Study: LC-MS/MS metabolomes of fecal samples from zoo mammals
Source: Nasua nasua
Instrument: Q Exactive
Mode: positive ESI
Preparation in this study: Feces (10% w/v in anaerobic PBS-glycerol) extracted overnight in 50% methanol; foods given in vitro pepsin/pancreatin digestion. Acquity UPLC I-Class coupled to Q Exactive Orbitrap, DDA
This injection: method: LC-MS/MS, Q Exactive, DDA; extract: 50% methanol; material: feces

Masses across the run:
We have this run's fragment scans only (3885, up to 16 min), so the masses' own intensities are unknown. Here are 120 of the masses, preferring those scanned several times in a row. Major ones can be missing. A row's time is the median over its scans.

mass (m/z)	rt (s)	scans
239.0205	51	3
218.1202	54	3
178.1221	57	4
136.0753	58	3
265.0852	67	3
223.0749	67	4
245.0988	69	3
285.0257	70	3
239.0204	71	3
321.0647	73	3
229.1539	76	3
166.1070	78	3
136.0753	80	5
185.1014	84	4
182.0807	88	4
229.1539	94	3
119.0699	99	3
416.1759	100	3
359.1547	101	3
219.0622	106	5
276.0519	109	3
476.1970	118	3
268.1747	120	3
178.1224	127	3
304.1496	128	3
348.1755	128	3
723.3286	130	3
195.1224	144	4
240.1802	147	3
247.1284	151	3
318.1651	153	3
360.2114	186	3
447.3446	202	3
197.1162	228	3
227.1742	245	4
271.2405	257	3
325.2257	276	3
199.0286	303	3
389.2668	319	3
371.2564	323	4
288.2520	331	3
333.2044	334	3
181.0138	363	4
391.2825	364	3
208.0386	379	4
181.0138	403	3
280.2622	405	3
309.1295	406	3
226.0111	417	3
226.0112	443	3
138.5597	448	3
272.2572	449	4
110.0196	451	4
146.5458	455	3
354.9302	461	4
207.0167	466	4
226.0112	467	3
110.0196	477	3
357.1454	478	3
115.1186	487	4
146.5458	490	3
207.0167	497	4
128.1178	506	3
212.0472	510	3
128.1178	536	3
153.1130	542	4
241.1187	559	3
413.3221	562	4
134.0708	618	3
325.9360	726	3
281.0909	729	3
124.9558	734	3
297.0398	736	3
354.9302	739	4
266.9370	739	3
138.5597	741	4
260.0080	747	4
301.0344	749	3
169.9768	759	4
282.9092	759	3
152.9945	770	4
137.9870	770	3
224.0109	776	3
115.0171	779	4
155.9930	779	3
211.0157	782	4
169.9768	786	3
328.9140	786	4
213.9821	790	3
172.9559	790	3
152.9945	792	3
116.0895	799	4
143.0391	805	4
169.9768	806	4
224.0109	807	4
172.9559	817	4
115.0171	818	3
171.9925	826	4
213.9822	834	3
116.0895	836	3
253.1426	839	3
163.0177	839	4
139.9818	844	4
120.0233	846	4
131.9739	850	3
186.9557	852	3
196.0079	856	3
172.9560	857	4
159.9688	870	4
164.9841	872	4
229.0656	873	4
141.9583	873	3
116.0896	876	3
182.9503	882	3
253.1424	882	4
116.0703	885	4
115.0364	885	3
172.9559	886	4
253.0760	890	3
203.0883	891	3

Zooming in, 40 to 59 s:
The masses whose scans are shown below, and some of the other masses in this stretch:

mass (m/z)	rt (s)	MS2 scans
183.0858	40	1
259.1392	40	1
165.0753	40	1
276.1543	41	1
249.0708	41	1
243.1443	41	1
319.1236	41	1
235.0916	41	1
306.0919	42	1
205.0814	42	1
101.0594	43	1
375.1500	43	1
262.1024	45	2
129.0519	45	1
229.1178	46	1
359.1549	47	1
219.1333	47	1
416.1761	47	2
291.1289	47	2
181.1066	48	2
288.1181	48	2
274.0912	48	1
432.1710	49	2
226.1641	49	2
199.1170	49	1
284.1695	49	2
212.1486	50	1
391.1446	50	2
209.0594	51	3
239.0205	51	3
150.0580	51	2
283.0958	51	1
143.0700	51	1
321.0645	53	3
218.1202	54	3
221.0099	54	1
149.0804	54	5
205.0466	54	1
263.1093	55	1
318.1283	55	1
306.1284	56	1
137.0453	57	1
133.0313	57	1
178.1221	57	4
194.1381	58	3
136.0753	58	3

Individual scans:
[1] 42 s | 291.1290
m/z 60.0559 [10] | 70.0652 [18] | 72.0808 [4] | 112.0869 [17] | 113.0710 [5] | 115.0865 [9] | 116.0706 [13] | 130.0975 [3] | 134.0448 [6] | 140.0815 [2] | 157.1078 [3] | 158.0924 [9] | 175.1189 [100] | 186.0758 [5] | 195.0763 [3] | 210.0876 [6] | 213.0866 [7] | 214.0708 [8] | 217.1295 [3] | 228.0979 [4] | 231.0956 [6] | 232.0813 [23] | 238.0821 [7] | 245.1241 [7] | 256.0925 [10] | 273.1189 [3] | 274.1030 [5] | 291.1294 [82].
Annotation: Level 3: related to the [M+H]+ ion of 5-carbamimidamido-2-(3-carboxypropanoylamino)pentanoic acid, N=C(N)NCCCC(NC(=O)CCC(=O)O)C(=O)O, with +O (+15.9949 Da). Formula C10H18N4O6, [M+H]+. Most simply an extra oxygen (hydroxylated or oxidized form), position undetermined. The scaffold is a hypothesis.
Peaks:
- 70.0652 = C4H8N+
- 112.0869 = C5H10N3+
- 116.0706 = C5H10NO2+
- 140.0815 = C6H10N3O+
- 158.0924 = C6H12N3O2+
- 175.1189 = C6H15N4O2+
- 213.0866 = C9H13N2O4+
- 214.0708 = C9H12NO5+
- 228.0979 = C9H14N3O4+
- 232.0813 = C9H14NO6+
- 238.0821 = C10H12N3O4+
- 256.0925 = C10H14N3O5+
- 273.1189 = C10H17N4O5+
- 274.1030 = C10H16N3O6+
- 291.1294 = precursor

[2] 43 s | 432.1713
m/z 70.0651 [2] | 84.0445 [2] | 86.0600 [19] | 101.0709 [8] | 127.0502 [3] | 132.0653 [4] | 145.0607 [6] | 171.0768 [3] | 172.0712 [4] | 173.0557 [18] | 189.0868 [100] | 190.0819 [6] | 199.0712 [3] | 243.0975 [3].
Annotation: C16H26N5O9+; most likely C16H25N5O9 as [M+H]+. No structure assigned.
Peaks:
- 86.0600 = C4H8NO+
- 101.0709 = C4H9N2O+
- 145.0607 = C5H9N2O3+
- 173.0557 = C6H9N2O4+
- 189.0868 = C7H13N2O4+
- 190.0819 = C6H12N3O4+

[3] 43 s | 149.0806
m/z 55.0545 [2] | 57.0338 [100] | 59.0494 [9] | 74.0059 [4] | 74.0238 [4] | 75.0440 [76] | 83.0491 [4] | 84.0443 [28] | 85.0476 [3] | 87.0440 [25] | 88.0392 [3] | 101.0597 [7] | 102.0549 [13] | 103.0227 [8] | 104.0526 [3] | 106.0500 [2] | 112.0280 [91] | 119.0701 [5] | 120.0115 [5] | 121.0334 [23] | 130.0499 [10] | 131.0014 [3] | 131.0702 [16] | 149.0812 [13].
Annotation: The ion is C6H13O4+.
Peaks:
- 57.0338 = C3H5O+
- 59.0494 = C3H7O+
- 75.0440 = C3H7O2+
- 87.0440 = C4H7O2+
- 101.0597 = C5H9O2+
- 119.0701 = C5H11O3+
- 131.0702 = C6H11O3+
- 149.0812 = precursor

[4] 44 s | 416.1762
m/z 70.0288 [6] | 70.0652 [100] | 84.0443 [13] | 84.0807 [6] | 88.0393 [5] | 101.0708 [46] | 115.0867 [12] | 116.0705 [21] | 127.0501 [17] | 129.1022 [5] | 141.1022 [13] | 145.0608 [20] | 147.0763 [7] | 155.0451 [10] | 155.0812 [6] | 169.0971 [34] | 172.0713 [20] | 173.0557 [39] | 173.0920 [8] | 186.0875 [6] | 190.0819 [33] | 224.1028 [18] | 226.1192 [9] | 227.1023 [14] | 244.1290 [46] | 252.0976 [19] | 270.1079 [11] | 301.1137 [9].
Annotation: C16H26N5O8+; most likely C16H25N5O8 as [M+H]+. No structure assigned.
Chance of each structure for C16H25N5O8 [M+H]+:
- NC(=O)CCC(NC(=O)CNC(=O)C(N)CC(=O)O)C(=O)N1CCCC1C(=O)O (in silico) (7%)
- NCC(=O)NC(CC(=O)O)C(=O)NC(CCC(N)=O)C(=O)N1CCCC1C(=O)O (in silico) (3%)
- none of these (90%)
Peaks:
- 70.0288 = C3H4NO+
- 70.0652 = C4H8N+
- 84.0443 = C4H6NO+
- 84.0807 = C5H10N+
- 88.0393 = C3H6NO2+
- 101.0708 = C4H9N2O+
- 115.0867 = C5H11N2O+
- 116.0705 = C5H10NO2+
- 127.0501 = C5H7N2O2+
- 129.1022 = C6H13N2O+
- 141.1022 = C7H13N2O+
- 145.0608 = C5H9N2O3+
- 147.0763 = C5H11N2O3+
- 155.0451 = C6H7N2O3+
- 155.0812 = C7H11N2O2+
- 169.0971 = C8H13N2O2+
- 172.0713 = C6H10N3O3+
- 173.0557 = C6H9N2O4+
- 173.0920 = C7H13N2O3+
- 186.0875 = C7H12N3O3+
- 190.0819 = C6H12N3O4+
- 224.1028 = C10H14N3O3+
- 226.1192 = C10H16N3O3+
- 227.1023 = C10H15N2O4+
- 244.1290 = C10H18N3O4+
- 252.0976 = C11H14N3O4+
- 270.1079 = C11H16N3O5+
- 301.1137 = C11H17N4O6+

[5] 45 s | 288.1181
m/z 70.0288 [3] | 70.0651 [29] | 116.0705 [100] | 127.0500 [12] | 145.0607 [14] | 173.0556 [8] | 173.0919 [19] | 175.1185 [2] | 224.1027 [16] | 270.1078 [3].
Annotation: C11H18N3O6+; most likely C11H17N3O6 as [M+H]+. No structure assigned.
Chance of each structure for C11H17N3O6 [M+H]+:
- Asp-Gly-Pro, NC(CC(=O)O)C(=O)NCC(=O)N1CCCC1C(=O)O (27%)
- NC(CC(=O)NCC(=O)N1CCCC1C(=O)O)C(=O)O (in silico) (9%)
- none of these (64%)
Peaks:
- 70.0651 = C4H8N+
- 116.0705 = C5H10NO2+
- 127.0500 = C5H7N2O2+
- 145.0607 = C5H9N2O3+
- 173.0556 = C6H9N2O4+
- 173.0919 = C7H13N2O3+
- 224.1027 = C10H14N3O3+

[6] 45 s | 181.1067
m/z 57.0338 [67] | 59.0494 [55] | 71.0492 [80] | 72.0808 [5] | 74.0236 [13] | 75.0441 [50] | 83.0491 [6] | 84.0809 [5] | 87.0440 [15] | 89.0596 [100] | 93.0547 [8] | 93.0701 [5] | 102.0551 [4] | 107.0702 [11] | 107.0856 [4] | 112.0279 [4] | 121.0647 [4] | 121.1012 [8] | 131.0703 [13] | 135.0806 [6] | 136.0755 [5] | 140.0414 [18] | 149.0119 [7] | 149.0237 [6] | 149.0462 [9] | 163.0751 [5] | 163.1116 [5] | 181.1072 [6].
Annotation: C7H17O5+; most likely C7H16O5 as [M+H]+. No structure assigned. Likely class: Glycerolipids.
Chance of each structure for C7H16O5 [M+H]+:
- 3-(2-hydroxy-3-methoxypropoxy)propane-1,2-diol, COCC(O)COCC(O)CO (16%)
- 3-[(2S)-3-hydroxy-2-methoxypropoxy]propane-1,2-diol, COC(CO)COCC(O)CO (12%)
- COCC(CO)OC(CO)CO (in silico) (5%)
- 2-(2-hydroxy-3-methoxypropoxy)propane-1,3-diol, COCC(O)COC(CO)CO (4%)
- none of these (63%)
Peaks:
- 57.0338 = C3H5O+
- 59.0494 = C3H7O+
- 71.0492 = C4H7O+
- 75.0441 = C3H7O2+
- 83.0491 = C5H7O+
- 87.0440 = C4H7O2+
- 89.0596 = C4H9O2+
- 93.0547 = C3H9O3+
- 107.0702 = C4H11O3+
- 131.0703 = C6H11O3+
- 181.1072 = precursor

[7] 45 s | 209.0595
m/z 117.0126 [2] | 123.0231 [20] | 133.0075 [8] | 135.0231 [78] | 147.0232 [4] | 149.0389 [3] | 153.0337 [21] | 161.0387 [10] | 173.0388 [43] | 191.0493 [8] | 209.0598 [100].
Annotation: Mass differences fit 2 H2O to 173.0388. Formula candidates: C14H9O2+, score 0.87. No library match.

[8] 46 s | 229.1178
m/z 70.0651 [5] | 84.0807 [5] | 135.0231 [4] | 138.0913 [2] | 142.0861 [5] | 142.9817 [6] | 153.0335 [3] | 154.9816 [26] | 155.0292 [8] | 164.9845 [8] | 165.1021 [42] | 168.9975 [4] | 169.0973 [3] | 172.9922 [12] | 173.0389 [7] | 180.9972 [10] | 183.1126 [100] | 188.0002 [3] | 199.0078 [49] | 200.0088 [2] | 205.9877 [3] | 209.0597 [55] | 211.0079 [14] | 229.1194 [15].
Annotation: C10H17N2O4+; most likely C10H16N2O4 as [M+H]+. No structure assigned.

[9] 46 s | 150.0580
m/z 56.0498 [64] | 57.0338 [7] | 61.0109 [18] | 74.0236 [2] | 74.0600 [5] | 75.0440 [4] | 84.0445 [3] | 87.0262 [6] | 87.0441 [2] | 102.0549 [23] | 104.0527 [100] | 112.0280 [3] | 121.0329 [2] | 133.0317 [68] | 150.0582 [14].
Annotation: Methionine, C5H11NO2S, [M+H]+, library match (level 2). SMILES C(CC(N)C(=O)O)SC Regioisomers cannot be ruled out by MS2. Compound class: Organic acids and derivatives > Carboxylic acids and derivatives.
Peaks:
- 56.0498 = C3H6N+
- 61.0109 = C2H5S+
- 74.0236 = C2H4NO2+
- 74.0600 = C3H8NO+
- 84.0445 = C4H6NO+
- 87.0262 = C4H7S+
- 102.0549 = C4H8NO2+
- 104.0527 = C4H10NS+
- 133.0317 = C5H9O2S+
- 150.0582 = precursor

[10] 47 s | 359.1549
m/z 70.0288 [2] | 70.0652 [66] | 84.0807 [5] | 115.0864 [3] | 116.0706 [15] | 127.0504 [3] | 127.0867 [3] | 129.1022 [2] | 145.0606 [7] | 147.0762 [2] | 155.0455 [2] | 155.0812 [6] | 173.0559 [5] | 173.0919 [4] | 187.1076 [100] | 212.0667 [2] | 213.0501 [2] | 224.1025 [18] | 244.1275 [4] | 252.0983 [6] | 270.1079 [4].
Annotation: C14H23N4O7+; most likely C14H22N4O7 as [M+H]+. No structure assigned. Likely class: Polypeptides.
Chance of each structure for C14H22N4O7 [M+H]+:
- CC(NC(=O)C1CCCN1C(=O)CNC(=O)C(N)CC(=O)O)C(=O)O (in silico) (20%)
- none of these (80%)
Peaks:
- 70.0652 = C4H8N+
- 84.0807 = C5H10N+
- 116.0706 = C5H10NO2+
- 145.0606 = C5H9N2O3+
- 155.0812 = C7H11N2O2+
- 173.0559 = C6H9N2O4+
- 187.1076 = C8H15N2O3+
- 224.1025 = C10H14N3O3+
- 252.0983 = C11H14N3O4+

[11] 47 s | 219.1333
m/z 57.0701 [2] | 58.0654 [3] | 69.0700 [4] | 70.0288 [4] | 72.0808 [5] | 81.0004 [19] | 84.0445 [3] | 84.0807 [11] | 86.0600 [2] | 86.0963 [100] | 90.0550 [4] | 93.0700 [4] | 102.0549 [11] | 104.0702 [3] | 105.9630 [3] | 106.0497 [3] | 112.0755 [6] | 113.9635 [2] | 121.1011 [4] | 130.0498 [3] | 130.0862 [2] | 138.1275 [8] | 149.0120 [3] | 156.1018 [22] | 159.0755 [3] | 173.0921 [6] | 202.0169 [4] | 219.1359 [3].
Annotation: C9H19N2O4+; most likely C9H18N2O4 as [M+H]+. No structure assigned. Likely class: Carboxylic acids and derivatives.
Chance of each structure for C9H18N2O4 [M+H]+:
- Leu-Ser, CC(C)CC(N)C(=O)NC(CO)C(=O)O (7%)
- isoleucylserine, CCC(C)C(N)C(=O)NC(CO)C(=O)O (3%)
- none of these (90%)
Peaks:
- 72.0808 = C4H10N+
- 84.0807 = C5H10N+
- 86.0963 = C5H12N+
- 90.0550 = C3H8NO2+
- 93.0700 = C7H9+
- 102.0549 = C4H8NO2+
- 112.0755 = C6H10NO+
- 156.1018 = C8H14NO2+
- 173.0921 = C7H13N2O3+
- 219.1359 = precursor

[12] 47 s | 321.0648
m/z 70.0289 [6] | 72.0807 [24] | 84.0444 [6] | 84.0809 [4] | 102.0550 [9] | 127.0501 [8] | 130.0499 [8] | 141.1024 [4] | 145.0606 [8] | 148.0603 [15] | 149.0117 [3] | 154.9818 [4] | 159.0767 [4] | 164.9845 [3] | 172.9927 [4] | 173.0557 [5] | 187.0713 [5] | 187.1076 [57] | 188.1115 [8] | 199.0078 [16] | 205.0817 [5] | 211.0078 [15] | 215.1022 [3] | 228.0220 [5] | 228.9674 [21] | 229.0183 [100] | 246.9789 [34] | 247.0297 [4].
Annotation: Fragments with one fitting formula: 130.0499 C5H8NO3+, 127.0501 C5H7N2O2+, 102.0550 C4H8NO2+, 84.0444 C4H6NO+, 72.0807 C4H10N+, 70.0289 C3H4NO+. No formula scored well. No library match.

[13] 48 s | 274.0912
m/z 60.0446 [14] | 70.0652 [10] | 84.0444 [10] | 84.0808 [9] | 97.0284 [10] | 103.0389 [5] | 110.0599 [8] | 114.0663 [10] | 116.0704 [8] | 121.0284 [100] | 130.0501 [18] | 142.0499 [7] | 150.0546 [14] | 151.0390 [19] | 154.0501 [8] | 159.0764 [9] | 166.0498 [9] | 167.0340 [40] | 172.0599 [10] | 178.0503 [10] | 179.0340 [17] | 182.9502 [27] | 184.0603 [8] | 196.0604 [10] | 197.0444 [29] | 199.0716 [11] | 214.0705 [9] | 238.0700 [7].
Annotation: The ion is C11H16NO7+. Likely class: Organooxygen compounds.
Peaks:
- 60.0446 = C2H6NO+
- 70.0652 = C4H8N+
- 84.0444 = C4H6NO+
- 84.0808 = C5H10N+
- 97.0284 = C5H5O2+
- 103.0389 = C4H7O3+
- 110.0599 = C6H8NO+
- 116.0704 = C5H10NO2+
- 121.0284 = C7H5O2+
- 130.0501 = C5H8NO3+
- 142.0499 = C6H8NO3+
- 150.0546 = C8H8NO2+
- 151.0390 = C8H7O3+
- 154.0501 = C7H8NO3+
- 166.0498 = C8H8NO3+
- 167.0340 = C8H7O4+
- 172.0599 = C7H10NO4+
- 178.0503 = C9H8NO3+
- 179.0340 = C9H7O4+
- 184.0603 = C8H10NO4+
- 196.0604 = C9H10NO4+
- 197.0444 = C9H9O5+
- 214.0705 = C9H12NO5+
- 238.0700 = C11H12NO5+

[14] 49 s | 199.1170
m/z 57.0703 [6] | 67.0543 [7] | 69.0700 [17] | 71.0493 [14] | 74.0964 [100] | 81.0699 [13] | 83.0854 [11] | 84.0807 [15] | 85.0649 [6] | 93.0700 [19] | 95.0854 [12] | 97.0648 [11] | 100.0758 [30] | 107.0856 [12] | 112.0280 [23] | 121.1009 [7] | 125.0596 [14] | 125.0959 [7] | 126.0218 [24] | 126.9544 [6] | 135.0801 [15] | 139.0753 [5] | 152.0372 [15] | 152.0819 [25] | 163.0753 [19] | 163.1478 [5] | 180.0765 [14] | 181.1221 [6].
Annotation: Fragments with one fitting formula: 152.0819 C7H10N3O+, 107.0856 C8H11+, 100.0758 C5H10NO+, 97.0648 C6H9O+, 93.0700 C7H9+, 85.0649 C5H9O+, 84.0807 C5H10N+, 81.0699 C6H9+, 74.0964 C4H12N+, 71.0493 C4H7O+, 69.0700 C5H9+, 67.0543 C5H7+, 57.0703 C4H9+. No formula scored well. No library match.

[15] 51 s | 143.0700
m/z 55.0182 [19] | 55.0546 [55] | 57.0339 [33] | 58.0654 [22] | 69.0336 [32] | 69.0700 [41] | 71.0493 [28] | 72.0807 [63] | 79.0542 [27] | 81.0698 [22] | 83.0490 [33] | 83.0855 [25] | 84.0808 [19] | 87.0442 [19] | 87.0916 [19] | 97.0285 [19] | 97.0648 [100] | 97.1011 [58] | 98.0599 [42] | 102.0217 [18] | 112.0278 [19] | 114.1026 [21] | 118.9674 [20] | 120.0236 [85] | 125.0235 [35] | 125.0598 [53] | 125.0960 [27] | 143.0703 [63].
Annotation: Mass differences fit H2O to 125.0598, CH2O2 to 97.0648, C2H4O2 to 83.0490, C2H2O3 to 69.0700. Fragments with one fitting formula: 125.0598 C7H9O2+, 98.0599 C5H8NO+, 97.0648 C6H9O+, 97.0285 C5H5O2+, 87.0442 C4H7O2+, 83.0855 C6H11+, 83.0490 C5H7O+, 81.0698 C6H9+, 79.0542 C6H7+, 71.0493 C4H7O+, 69.0700 C5H9+, 69.0336 C4H5O+, 57.0339 C3H5O+, 55.0546 C4H7+, 55.0182 C3H3O+. No formula scored well. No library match.

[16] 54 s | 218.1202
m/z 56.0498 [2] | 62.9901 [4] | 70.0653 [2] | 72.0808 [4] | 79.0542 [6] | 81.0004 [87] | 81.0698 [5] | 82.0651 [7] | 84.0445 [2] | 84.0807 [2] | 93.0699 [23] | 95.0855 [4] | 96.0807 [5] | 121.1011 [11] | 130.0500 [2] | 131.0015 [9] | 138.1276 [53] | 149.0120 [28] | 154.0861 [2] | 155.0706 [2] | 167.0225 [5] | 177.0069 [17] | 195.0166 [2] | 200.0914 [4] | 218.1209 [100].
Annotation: C10H20NO2S+; most likely C10H19NO2S as [M+H]+. No structure assigned. Likely class: Sulfonyls.
Chance of each structure for C10H19NO2S [M+H]+:
- 9-methylsulfonylnonanenitrile, CS(=O)(=O)CCCCCCCCC#N (46%)
- none of these (54%)
Peaks:
- 62.9901 = CH3OS+
- 72.0808 = C4H10N+
- 79.0542 = C6H7+
- 81.0004 = CH5O2S+
- 81.0698 = C6H9+
- 82.0651 = C5H8N+
- 93.0699 = C7H9+
- 95.0855 = C7H11+
- 96.0807 = C6H10N+
- 121.1011 = C9H13+
- 138.1276 = C9H16N+
- 218.1209 = precursor

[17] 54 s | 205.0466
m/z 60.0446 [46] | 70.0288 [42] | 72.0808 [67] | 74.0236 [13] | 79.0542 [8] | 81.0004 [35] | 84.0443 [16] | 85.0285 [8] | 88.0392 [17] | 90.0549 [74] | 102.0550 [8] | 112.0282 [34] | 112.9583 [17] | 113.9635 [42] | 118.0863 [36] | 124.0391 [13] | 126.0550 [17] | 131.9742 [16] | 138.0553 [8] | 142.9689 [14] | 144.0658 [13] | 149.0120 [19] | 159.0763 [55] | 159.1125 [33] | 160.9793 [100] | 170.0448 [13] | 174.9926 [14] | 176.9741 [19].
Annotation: Ion formula probably C6H14KO5+. Another ion of the same compound would help confirm this. Much of the strong signal is not assigned to this ion.

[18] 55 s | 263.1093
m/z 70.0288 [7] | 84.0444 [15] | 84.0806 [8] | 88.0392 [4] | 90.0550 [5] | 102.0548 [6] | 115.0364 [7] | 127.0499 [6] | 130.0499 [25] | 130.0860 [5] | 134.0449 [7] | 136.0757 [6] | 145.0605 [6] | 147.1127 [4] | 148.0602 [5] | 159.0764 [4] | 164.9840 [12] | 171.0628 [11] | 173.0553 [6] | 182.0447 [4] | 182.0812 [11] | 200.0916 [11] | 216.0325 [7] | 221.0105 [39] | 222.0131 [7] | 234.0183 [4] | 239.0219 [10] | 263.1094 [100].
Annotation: Fragments with one fitting formula: 145.0605 C5H9N2O3+, 130.0860 C6H12NO2+, 127.0499 C5H7N2O2+, 102.0548 C4H8NO2+. No formula scored well. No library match.

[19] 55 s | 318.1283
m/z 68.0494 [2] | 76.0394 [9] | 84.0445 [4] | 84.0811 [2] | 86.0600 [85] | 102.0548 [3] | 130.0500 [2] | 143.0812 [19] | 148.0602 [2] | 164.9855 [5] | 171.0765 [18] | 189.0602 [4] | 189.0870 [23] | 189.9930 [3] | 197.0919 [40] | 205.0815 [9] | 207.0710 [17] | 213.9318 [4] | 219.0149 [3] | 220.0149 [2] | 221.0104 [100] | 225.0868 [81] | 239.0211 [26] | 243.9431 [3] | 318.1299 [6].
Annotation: C12H20N3O7+; most likely C12H19N3O7 as [M+H]+. No structure assigned. Likely class: Carboxylic acids and derivatives.
Chance of each structure for C12H19N3O7 [M+H]+:
- NCC(=O)N1CC(O)CC1C(=O)NC(CCC(=O)O)C(=O)O (10%)
- O=C(O)CCC(NC(=O)CNC(=O)C1CC(O)CN1)C(=O)O (in silico) (6%)
- O=C(O)CCC(NC(=O)C1CC(O)CN1)C(=O)NCC(=O)O (in silico) (5%)
- none of these (79%)
Peaks:
- 76.0394 = C2H6NO2+
- 86.0600 = C4H8NO+
- 143.0812 = C6H11N2O2+
- 171.0765 = C7H11N2O3+
- 189.0870 = C7H13N2O4+
- 197.0919 = C9H13N2O3+
- 205.0815 = C7H13N2O5+
- 225.0868 = C10H13N2O4+
- 318.1299 = precursor

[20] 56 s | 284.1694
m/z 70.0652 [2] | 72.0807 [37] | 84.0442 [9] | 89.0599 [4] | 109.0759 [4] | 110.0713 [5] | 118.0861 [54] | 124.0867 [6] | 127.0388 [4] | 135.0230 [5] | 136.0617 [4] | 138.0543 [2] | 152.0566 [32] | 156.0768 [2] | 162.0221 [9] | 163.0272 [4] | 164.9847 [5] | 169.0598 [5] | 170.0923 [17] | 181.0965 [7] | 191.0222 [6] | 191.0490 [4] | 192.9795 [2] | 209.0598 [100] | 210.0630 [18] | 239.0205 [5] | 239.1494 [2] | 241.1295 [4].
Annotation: Ion formula probably C11H26NO7+. The call may need more than this one scan.

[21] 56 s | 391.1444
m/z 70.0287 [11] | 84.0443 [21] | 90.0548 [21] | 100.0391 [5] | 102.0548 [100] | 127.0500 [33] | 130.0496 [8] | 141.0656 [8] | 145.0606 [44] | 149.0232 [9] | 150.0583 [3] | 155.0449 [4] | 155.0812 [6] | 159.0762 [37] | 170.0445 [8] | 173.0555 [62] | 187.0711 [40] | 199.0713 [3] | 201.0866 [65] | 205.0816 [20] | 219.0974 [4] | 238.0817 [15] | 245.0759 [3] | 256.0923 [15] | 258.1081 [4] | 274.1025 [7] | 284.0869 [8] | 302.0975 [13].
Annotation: C14H23N4O9+; most likely C14H22N4O9 as [M+H]+. No structure assigned.
Chance of each structure for C14H22N4O9 [M+H]+:
- CC(NC(=O)C(CCC(=O)O)NC(=O)CNC(=O)C(N)CC(=O)O)C(=O)O (28%)
- CC(NC(=O)C(CCC(=O)O)NC(=O)C(CC(=O)O)NC(=O)CN)C(=O)O (in silico) (5%)
- none of these (67%)
Peaks:
- 70.0287 = C3H4NO+
- 84.0443 = C4H6NO+
- 90.0548 = C3H8NO2+
- 100.0391 = C4H6NO2+
- 102.0548 = C4H8NO2+
- 127.0500 = C5H7N2O2+
- 130.0496 = C5H8NO3+
- 141.0656 = C6H9N2O2+
- 145.0606 = C5H9N2O3+
- 149.0232 = C8H5O3+
- 155.0449 = C6H7N2O3+
- 155.0812 = C7H11N2O2+
- 159.0762 = C6H11N2O3+
- 170.0445 = C7H8NO4+
- 173.0555 = C6H9N2O4+
- 187.0711 = C7H11N2O4+
- 201.0866 = C8H13N2O4+
- 205.0816 = C7H13N2O5+
- 219.0974 = C8H15N2O5+
- 238.0817 = C10H12N3O4+
- 256.0923 = C10H14N3O5+
- 258.1081 = C10H16N3O5+
- 274.1025 = C10H16N3O6+
- 284.0869 = C11H14N3O6+
- 302.0975 = C11H16N3O7+

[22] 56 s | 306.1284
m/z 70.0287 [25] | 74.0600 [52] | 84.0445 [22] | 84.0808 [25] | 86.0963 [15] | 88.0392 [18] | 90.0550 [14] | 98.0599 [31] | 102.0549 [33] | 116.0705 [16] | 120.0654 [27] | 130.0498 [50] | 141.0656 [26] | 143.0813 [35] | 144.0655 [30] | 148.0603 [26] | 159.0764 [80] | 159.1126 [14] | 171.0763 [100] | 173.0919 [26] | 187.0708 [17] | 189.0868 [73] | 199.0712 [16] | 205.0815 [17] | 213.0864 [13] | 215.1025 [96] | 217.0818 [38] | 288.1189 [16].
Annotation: C11H20N3O7+; most likely C11H19N3O7 as [M+H]+. No structure assigned.
Chance of each structure for C11H19N3O7 [M+H]+:
- Asp-Ala-Thr, CC(NC(=O)C(N)CC(=O)O)C(=O)NC(C(=O)O)C(C)O (6%)
- Asp-Thr-Ala, CC(NC(=O)C(NC(=O)C(N)CC(=O)O)C(C)O)C(=O)O (5%)
- none of these (89%)
Peaks:
- 70.0287 = C3H4NO+
- 74.0600 = C3H8NO+
- 84.0445 = C4H6NO+
- 84.0808 = C5H10N+
- 86.0963 = C5H12N+
- 88.0392 = C3H6NO2+
- 90.0550 = C3H8NO2+
- 98.0599 = C5H8NO+
- 102.0549 = C4H8NO2+
- 116.0705 = C5H10NO2+
- 120.0654 = C4H10NO3+
- 130.0498 = C5H8NO3+
- 141.0656 = C6H9N2O2+
- 143.0813 = C6H11N2O2+
- 144.0655 = C6H10NO3+
- 148.0603 = C5H10NO4+
- 159.0764 = C6H11N2O3+
- 159.1126 = C7H15N2O2+
- 171.0763 = C7H11N2O3+
- 173.0919 = C7H13N2O3+
- 187.0708 = C7H11N2O4+
- 189.0868 = C7H13N2O4+
- 199.0712 = C8H11N2O4+
- 205.0815 = C7H13N2O5+
- 213.0864 = C9H13N2O4+
- 215.1025 = C9H15N2O4+
- 217.0818 = C8H13N2O5+
- 288.1189 = C11H18N3O6+

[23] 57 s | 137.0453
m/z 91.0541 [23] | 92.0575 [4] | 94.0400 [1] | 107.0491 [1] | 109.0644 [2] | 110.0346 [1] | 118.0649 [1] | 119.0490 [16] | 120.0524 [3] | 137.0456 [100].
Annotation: The ion is C5H5N4O+.

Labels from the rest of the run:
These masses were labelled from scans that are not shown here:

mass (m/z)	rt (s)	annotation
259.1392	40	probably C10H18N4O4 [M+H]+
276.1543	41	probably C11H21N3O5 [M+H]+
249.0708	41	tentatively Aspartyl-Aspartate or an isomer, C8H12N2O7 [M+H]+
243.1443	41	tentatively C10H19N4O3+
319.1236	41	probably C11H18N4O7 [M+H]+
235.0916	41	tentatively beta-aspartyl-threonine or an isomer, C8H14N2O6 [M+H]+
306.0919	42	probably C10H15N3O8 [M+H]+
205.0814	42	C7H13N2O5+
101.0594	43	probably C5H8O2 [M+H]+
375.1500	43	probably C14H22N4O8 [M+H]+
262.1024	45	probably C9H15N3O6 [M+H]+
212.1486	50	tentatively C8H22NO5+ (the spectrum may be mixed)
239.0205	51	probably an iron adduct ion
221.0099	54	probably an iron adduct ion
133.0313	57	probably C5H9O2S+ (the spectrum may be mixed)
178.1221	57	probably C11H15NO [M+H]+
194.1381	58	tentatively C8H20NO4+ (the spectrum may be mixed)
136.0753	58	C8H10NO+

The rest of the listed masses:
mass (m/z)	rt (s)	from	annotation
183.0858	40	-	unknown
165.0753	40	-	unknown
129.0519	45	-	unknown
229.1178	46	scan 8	probably C10H16N2O4 [M+H]+
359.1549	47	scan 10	probably C14H22N4O7 [M+H]+
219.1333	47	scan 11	probably C9H18N2O4 [M+H]+
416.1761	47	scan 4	probably C16H25N5O8 [M+H]+
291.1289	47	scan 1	probably C10H18N4O6 [M+H]+
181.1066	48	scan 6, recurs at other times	probably C7H16O5 [M+H]+ (perhaps background, or a peak's tail)
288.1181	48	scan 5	probably C11H17N3O6 [M+H]+
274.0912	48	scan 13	C11H16NO7+
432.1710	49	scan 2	probably C16H25N5O9 [M+H]+
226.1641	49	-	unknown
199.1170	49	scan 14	unknown
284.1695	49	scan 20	tentatively C11H26NO7+
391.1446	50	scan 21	probably C14H22N4O9 [M+H]+
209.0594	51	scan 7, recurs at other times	unknown (perhaps background, or a peak's tail)
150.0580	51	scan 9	putatively Methionine, C5H11NO2S [M+H]+
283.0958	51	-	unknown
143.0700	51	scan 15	unknown
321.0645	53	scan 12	unknown
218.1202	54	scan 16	probably C10H19NO2S [M+H]+
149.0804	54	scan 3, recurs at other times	C6H13O4+ (perhaps background, or a peak's tail)
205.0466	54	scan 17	tentatively C6H14KO5+ (the spectrum may be mixed)
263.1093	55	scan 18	unknown
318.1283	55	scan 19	probably C12H19N3O7 [M+H]+
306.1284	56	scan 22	probably C11H19N3O7 [M+H]+
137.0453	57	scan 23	probably C5H5N4O+